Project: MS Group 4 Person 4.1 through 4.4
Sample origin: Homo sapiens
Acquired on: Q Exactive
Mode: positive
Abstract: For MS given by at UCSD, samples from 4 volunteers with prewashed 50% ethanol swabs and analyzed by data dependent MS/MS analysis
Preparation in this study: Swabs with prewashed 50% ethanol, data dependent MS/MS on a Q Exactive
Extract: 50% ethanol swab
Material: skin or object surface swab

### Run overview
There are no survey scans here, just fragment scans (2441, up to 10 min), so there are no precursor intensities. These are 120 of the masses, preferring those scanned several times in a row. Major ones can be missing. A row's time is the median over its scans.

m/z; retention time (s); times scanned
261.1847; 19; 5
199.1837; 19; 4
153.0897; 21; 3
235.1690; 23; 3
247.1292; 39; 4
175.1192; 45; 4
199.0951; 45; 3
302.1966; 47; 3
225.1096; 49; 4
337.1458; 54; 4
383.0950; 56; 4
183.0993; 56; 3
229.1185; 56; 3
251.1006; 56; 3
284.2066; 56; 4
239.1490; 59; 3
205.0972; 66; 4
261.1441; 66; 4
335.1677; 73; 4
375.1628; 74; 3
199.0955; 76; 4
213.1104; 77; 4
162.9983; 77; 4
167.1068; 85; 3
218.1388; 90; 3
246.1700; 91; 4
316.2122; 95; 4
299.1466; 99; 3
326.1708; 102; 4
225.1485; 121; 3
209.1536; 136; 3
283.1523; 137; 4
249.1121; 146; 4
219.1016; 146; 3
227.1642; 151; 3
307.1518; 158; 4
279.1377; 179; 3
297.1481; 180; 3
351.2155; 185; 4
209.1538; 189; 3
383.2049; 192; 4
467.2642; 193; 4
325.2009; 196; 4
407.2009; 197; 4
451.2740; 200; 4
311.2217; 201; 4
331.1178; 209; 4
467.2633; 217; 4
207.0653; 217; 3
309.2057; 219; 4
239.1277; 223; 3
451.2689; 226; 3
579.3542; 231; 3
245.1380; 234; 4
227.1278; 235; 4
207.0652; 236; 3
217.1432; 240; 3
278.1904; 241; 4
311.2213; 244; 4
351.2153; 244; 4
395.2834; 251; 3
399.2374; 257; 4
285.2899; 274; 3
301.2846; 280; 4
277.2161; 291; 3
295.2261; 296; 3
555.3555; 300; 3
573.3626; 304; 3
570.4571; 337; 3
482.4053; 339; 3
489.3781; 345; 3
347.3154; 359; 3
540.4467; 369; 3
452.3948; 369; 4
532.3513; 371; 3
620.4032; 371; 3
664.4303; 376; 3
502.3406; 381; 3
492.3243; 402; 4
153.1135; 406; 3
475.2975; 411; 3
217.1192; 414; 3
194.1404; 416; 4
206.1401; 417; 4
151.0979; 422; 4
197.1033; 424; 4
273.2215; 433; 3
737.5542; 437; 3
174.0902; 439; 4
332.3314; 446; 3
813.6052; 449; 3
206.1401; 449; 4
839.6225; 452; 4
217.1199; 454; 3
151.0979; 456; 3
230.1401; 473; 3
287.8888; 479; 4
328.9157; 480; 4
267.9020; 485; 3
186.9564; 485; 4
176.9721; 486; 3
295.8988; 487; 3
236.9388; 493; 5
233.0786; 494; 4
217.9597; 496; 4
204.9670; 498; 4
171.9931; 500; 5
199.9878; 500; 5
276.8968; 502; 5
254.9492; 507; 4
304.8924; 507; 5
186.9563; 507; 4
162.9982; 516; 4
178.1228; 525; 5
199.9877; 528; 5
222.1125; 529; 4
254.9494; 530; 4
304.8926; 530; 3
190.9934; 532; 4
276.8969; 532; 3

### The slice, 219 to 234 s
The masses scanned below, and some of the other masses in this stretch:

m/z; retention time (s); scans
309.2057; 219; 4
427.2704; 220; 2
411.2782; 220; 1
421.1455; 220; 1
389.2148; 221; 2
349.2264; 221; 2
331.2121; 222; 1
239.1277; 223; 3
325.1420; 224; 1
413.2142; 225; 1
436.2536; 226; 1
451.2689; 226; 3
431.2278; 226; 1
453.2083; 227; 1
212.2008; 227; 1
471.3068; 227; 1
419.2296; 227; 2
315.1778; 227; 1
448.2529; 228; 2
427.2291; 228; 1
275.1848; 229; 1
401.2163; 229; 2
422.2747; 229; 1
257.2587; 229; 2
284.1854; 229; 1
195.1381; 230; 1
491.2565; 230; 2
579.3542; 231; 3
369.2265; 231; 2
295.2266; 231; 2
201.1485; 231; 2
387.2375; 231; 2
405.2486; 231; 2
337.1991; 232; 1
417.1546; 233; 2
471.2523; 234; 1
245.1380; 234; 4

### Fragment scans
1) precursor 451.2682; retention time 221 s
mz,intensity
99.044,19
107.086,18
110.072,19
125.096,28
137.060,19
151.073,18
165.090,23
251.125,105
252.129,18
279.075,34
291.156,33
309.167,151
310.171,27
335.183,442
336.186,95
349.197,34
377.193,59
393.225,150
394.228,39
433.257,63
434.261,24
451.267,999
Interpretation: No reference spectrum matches. Formula candidates: C23H40NaO7+ 0.20. Neutral losses: H2O to 433.257. Low-mass fragments fit 125.096 C8H13O+.

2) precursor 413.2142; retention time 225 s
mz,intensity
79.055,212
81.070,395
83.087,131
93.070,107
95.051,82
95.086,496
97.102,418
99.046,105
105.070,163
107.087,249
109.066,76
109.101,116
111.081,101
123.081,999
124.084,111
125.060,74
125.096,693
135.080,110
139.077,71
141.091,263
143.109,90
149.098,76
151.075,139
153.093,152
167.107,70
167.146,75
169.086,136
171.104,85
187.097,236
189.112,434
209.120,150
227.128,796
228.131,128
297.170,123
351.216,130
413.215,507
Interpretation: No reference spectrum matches. No formula scored well. Low-mass fragments fit 141.091 C8H13O2+, 125.096 C8H13O+, 125.060 C7H9O2+, 123.081 C8H11O+, 111.081 C7H11O+, 109.101 C8H13+, 105.070 C8H9+, 97.102 C7H13+, 95.086 C7H11+, 93.070 C7H9+, 81.070 C6H9+, 79.055 C6H7+.

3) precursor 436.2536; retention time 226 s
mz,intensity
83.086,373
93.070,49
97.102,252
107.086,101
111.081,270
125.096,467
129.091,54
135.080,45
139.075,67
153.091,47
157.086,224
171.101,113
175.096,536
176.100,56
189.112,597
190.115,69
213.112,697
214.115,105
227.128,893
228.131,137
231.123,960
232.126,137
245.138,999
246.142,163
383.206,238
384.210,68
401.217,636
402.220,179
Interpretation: Tentative composition C20H38NO9+.
Peaks:
- 401.217 C20H33O8+ (loss of H2O + NH3)
- 383.206 C20H31O7+ (loss of 2 H2O + NH3)
- 245.138 C12H21O5+
- 231.123 C11H19O5+
- 227.128 C12H19O4+
- 213.112 C11H17O4+
- 189.112 C9H17O4+
- 175.096 C8H15O4+
- 171.101 C9H15O3+
- 157.086 C8H13O3+
- 153.091 C9H13O2+
- 139.075 C8H11O2+
- 135.080 C9H11O+
- 129.091 C7H13O2+
- 125.096 C8H13O+
- 111.081 C7H11O+
- 107.086 C8H11+
- 97.102 C7H13+
- 93.070 C7H9+
- 83.086 C6H11+

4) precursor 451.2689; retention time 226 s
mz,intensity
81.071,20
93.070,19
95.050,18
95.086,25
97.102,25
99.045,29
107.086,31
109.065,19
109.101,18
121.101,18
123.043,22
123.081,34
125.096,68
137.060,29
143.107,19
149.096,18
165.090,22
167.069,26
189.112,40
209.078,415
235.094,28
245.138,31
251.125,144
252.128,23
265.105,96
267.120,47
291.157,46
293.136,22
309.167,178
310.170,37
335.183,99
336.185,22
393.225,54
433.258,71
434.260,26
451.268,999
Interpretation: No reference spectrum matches. No formula scored well. Neutral losses: H2O to 433.258. Low-mass fragments fit 123.081 C8H11O+, 107.086 C8H11+, 99.045 C5H7O2+, 97.102 C7H13+, 95.086 C7H11+.

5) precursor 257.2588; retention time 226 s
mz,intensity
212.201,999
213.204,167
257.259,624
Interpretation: [M+H]+ of C15H32N2O, probably N-[3-(dimethylamino)propyl]decanamide, CCCCCCCCCC(=O)NCCCN(C)C. Confidence 0.79. Class: Fatty Acyls.
Possible structures for C15H32N2O [M+H]+ (probability):
- N-[3-(dimethylamino)propyl]decanamide, CCCCCCCCCC(=O)NCCCN(C)C 0.79
- something else 0.21
Peaks:
- 257.259 C15H33N2O+ (precursor)
- 212.201 C13H26NO+ (loss of C2H7N)

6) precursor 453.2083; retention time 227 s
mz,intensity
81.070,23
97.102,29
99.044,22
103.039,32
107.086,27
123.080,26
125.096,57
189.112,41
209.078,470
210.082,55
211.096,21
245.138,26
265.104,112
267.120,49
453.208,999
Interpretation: Likely formula C21H34O9 ([M+Na]+, ion C21H34NaO9+). Confidence 0.88.
Peaks:
- 453.208 C21H34NaO9+ (precursor)
- 267.120 C12H20NaO5+
- 265.104 C12H18NaO5+
- 245.138 C12H21O5+
- 209.078 C9H14NaO4+
- 189.112 C9H17O4+
- 125.096 C8H13O+
- 123.080 C8H11O+
- 107.086 C8H11+
- 103.039 C4H7O3+
- 99.044 C5H7O2+
- 97.102 C7H13+
- 81.070 C6H9+

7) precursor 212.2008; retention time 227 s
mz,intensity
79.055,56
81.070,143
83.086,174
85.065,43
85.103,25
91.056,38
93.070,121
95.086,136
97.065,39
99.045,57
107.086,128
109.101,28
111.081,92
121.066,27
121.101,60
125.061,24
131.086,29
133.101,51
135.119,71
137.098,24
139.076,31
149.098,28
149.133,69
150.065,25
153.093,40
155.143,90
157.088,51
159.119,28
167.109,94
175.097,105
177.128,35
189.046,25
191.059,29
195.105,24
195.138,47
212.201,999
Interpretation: Ion formula C13H26NO+; adduct and structure open.

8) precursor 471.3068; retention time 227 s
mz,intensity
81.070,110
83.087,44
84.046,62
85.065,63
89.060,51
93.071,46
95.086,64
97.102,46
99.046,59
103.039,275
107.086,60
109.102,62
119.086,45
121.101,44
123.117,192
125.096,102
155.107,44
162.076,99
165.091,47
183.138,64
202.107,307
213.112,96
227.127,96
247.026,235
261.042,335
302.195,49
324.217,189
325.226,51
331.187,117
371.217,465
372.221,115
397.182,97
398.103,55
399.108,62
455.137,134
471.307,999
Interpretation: Tentative composition C24H43N2O7+. This scan alone may not settle the call. Confidence 0.75.
Peaks:
- 471.307 C24H43N2O7+ (precursor)
- 371.217 C18H31N2O6+
- 331.187 C15H27N2O6+
- 325.226 C18H31NO4+•
- 324.217 C18H30NO4+
- 302.195 C15H28NO5+
- 227.127 C12H19O4+
- 213.112 C11H17O4+
- 202.107 C9H16NO4+
- 183.138 C11H19O2+
- 165.091 C10H13O2+
- 162.076 C6H12NO4+
- 155.107 C9H15O2+
- 125.096 C8H13O+
- 123.117 C9H15+
- 121.101 C9H13+
- 119.086 C9H11+
- 109.102 C8H13+
- 107.086 C8H11+
- 103.039 C4H7O3+
- 97.102 C7H13+
- 95.086 C7H11+
- 85.065 C5H9O+
- 81.070 C6H9+

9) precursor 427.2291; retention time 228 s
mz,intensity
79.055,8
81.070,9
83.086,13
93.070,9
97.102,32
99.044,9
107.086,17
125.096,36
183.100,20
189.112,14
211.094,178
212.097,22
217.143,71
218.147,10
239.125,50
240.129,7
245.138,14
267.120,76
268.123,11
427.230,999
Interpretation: Tentative composition C20H36NaO8+.
Peaks:
- 427.230 C20H36NaO8+ (precursor)
- 267.120 C12H20NaO5+
- 245.138 C12H21O5+
- 239.125 C11H20NaO4+
- 217.143 C11H21O4+
- 211.094 C9H16NaO4+
- 189.112 C9H17O4+
- 183.100 C8H16NaO3+
- 125.096 C8H13O+
- 107.086 C8H11+
- 99.044 C5H7O2+
- 97.102 C7H13+
- 93.070 C7H9+
- 83.086 C6H11+
- 81.070 C6H9+
- 79.055 C6H7+

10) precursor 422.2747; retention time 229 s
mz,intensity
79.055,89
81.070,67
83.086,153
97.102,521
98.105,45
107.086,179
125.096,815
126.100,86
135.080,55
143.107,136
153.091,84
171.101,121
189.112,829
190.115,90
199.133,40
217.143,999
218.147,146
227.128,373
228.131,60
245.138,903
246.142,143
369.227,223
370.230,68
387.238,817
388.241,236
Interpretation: Tentative composition C20H40NO8+.
Peaks:
- 387.238 C20H35O7+ (loss of H2O + NH3)
- 369.227 C20H33O6+ (loss of 2 H2O + NH3)
- 245.138 C12H21O5+
- 227.128 C12H19O4+
- 217.143 C11H21O4+
- 199.133 C11H19O3+
- 189.112 C9H17O4+
- 171.101 C9H15O3+
- 153.091 C9H13O2+
- 143.107 C8H15O2+
- 135.080 C9H11O+
- 125.096 C8H13O+
- 107.086 C8H11+
- 97.102 C7H13+
- 83.086 C6H11+
- 81.070 C6H9+
- 79.055 C6H7+

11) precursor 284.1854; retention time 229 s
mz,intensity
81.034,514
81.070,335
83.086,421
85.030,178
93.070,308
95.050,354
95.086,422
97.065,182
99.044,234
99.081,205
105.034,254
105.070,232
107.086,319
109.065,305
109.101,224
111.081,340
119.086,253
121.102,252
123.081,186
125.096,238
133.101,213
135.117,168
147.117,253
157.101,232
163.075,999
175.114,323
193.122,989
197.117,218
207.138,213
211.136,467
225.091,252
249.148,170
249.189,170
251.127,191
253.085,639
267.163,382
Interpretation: Ion formula C15H26NO4+; adduct and structure open. Confidence 0.91.
Peaks:
- 249.148 C15H21O3+ (loss of H2O + NH3)
- 211.136 C15H17N+•
- 207.138 C13H19O2+ (loss of C2H7NO2)
- 197.117 C11H17O3+ (loss of C4H9NO)
- 193.122 C12H17O2+ (loss of C3H9NO2)
- 157.101 C12H13+
- 147.117 C11H15+
- 135.117 C10H15+
- 133.101 C10H13+
- 125.096 C8H13O+
- 123.081 C8H11O+
- 121.102 C9H13+
- 119.086 C9H11+
- 111.081 C7H11O+
- 109.101 C8H13+
- 109.065 C7H9O+
- 107.086 C8H11+
- 105.070 C8H9+
- 105.034 C7H5O+
- 99.081 C6H11O+
- 99.044 C5H7O2+
- 97.065 C6H9O+
- 95.086 C7H11+
- 95.050 C6H7O+
- 93.070 C7H9+
- 83.086 C6H11+
- 81.070 C6H9+
- 81.034 C5H5O+

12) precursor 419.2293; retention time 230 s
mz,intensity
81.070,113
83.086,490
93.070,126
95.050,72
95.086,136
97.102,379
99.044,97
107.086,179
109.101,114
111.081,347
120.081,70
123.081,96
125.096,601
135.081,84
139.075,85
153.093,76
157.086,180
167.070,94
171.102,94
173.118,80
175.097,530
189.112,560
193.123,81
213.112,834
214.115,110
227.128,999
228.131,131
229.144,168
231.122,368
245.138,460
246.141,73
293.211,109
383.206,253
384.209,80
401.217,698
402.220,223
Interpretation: Tentative composition C20H35O9+.
Peaks:
- 401.217 C20H33O8+ (loss of H2O)
- 383.206 C20H31O7+ (loss of 2 H2O)
- 293.211 C18H29O3+
- 245.138 C12H21O5+
- 231.122 C11H19O5+
- 229.144 C12H21O4+
- 227.128 C12H19O4+
- 213.112 C11H17O4+
- 193.123 C12H17O2+
- 189.112 C9H17O4+
- 175.097 C8H15O4+
- 173.118 C9H17O3+
- 171.102 C9H15O3+
- 167.070 C9H11O3+
- 157.086 C8H13O3+
- 139.075 C8H11O2+
- 135.081 C9H11O+
- 125.096 C8H13O+
- 123.081 C8H11O+
- 111.081 C7H11O+
- 109.101 C8H13+
- 107.086 C8H11+
- 99.044 C5H7O2+
- 97.102 C7H13+
- 95.086 C7H11+
- 95.050 C6H7O+
- 93.070 C7H9+
- 83.086 C6H11+
- 81.070 C6H9+

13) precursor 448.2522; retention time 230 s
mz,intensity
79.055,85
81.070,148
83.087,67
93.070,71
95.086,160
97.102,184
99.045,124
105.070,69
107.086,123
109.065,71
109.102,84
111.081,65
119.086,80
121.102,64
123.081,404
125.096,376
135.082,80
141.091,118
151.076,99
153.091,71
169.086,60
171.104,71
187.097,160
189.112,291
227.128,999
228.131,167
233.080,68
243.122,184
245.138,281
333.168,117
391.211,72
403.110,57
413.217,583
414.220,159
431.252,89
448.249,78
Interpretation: Comes out with scan 6, and the two masses fit one molecule, C21H34O9, as [M+Na]+ there and [M+NH4]+ here. That would make the ion C21H38NO9+.
Peaks:
- 448.249 C21H38NO9+ (precursor)
- 413.217 C21H33O8+ (loss of H2O + NH3)
- 245.138 C12H21O5+
- 243.122 C12H19O5+
- 233.080 C13H13O4+
- 227.128 C12H19O4+
- 189.112 C9H17O4+
- 187.097 C9H15O4+
- 169.086 C9H13O3+
- 153.091 C9H13O2+
- 151.076 C9H11O2+
- 141.091 C8H13O2+
- 125.096 C8H13O+
- 123.081 C8H11O+
- 121.102 C9H13+
- 119.086 C9H11+
- 111.081 C7H11O+
- 109.102 C8H13+
- 109.065 C7H9O+
- 107.086 C8H11+
- 105.070 C8H9+
- 99.045 C5H7O2+
- 97.102 C7H13+
- 95.086 C7H11+
- 93.070 C7H9+
- 81.070 C6H9+
- 79.055 C6H7+

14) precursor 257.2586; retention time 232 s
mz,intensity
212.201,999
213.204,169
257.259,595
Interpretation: [M+H]+ of C15H32N2O, probably N-[3-(dimethylamino)propyl]decanamide, CCCCCCCCCC(=O)NCCCN(C)C. Confidence 0.79. Class: Fatty Acyls.
Possible structures for C15H32N2O [M+H]+ (probability):
- N-[3-(dimethylamino)propyl]decanamide, CCCCCCCCCC(=O)NCCCN(C)C 0.79
- something else 0.21
Peaks:
- 257.259 C15H33N2O+ (precursor)
- 212.201 C13H26NO+ (loss of C2H7N)

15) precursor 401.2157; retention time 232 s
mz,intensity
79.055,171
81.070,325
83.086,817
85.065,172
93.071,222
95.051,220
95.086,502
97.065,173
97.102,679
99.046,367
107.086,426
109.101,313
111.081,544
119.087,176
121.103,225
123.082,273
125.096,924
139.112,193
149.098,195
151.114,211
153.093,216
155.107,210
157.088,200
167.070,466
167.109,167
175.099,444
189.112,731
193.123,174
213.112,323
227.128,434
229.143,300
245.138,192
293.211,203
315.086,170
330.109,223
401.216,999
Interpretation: Tentative composition C20H33O8+. Another ion of the same compound would help confirm this. Confidence 0.62.
Peaks:
- 401.216 C20H33O8+ (precursor)
- 293.211 C18H29O3+
- 245.138 C12H21O5+
- 229.143 C12H21O4+
- 227.128 C12H19O4+
- 213.112 C11H17O4+
- 193.123 C12H17O2+
- 189.112 C9H17O4+
- 167.070 C9H11O3+
- 155.107 C9H15O2+
- 139.112 C9H15O+
- 125.096 C8H13O+
- 111.081 C7H11O+
- 109.101 C8H13+
- 107.086 C8H11+
- 97.102 C7H13+
- 97.065 C6H9O+
- 95.086 C7H11+
- 85.065 C5H9O+
- 83.086 C6H11+
- 81.070 C6H9+
- 79.055 C6H7+

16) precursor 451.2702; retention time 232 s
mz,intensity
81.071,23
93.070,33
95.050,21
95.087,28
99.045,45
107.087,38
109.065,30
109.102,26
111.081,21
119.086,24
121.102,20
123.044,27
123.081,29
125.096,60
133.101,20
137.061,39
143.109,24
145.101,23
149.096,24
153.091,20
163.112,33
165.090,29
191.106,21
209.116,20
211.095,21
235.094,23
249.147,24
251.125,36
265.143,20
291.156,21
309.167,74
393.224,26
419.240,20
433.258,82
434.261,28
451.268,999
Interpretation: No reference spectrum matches. No formula scored well. Low-mass fragments fit 145.101 C11H13+, 133.101 C10H13+, 125.096 C8H13O+, 123.081 C8H11O+, 121.102 C9H13+, 119.086 C9H11+, 111.081 C7H11O+, 109.102 C8H13+, 109.065 C7H9O+, 99.045 C5H7O2+, 95.050 C6H7O+, 93.070 C7H9+, 81.071 C6H9+.

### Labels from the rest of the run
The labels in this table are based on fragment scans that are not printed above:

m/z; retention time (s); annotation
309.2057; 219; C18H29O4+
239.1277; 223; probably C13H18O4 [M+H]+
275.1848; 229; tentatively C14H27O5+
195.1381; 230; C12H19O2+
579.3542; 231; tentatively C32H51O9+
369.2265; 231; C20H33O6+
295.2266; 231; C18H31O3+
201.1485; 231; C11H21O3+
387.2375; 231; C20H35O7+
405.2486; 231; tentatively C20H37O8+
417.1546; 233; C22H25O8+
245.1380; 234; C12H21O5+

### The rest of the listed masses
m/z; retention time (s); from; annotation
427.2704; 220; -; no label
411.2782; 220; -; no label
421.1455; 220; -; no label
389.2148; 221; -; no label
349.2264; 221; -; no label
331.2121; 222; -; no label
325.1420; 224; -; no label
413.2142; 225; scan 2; no label
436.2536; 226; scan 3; tentatively C20H38NO9+
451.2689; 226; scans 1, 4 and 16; no label
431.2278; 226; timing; probably [M+H]+ of the molecule that gives 453.2083 (C21H34O9)
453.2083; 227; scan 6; probably C21H34O9 [M+Na]+
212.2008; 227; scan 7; probably C13H26NO+
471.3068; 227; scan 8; tentatively C24H43N2O7+
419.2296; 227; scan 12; tentatively C20H35O9+
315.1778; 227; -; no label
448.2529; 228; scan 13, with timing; probably [M+NH4]+ of the molecule that gives 453.2083 (C21H34O9)
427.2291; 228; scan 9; tentatively C20H36NaO8+
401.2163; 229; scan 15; tentatively C20H33O8+
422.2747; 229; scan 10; tentatively C20H40NO8+
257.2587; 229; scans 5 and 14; likely N-[3-(dimethylamino)propyl]decanamide, C15H32N2O [M+H]+, usually a lab contaminant
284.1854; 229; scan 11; C15H26NO4+
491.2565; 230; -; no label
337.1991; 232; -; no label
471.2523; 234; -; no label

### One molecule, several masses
- At 227 s, 3 masses probably come from one molecule, C21H34O9: 453.2083 [M+Na]+, 431.2278 [M+H]+ and 448.2529 [M+NH4]+.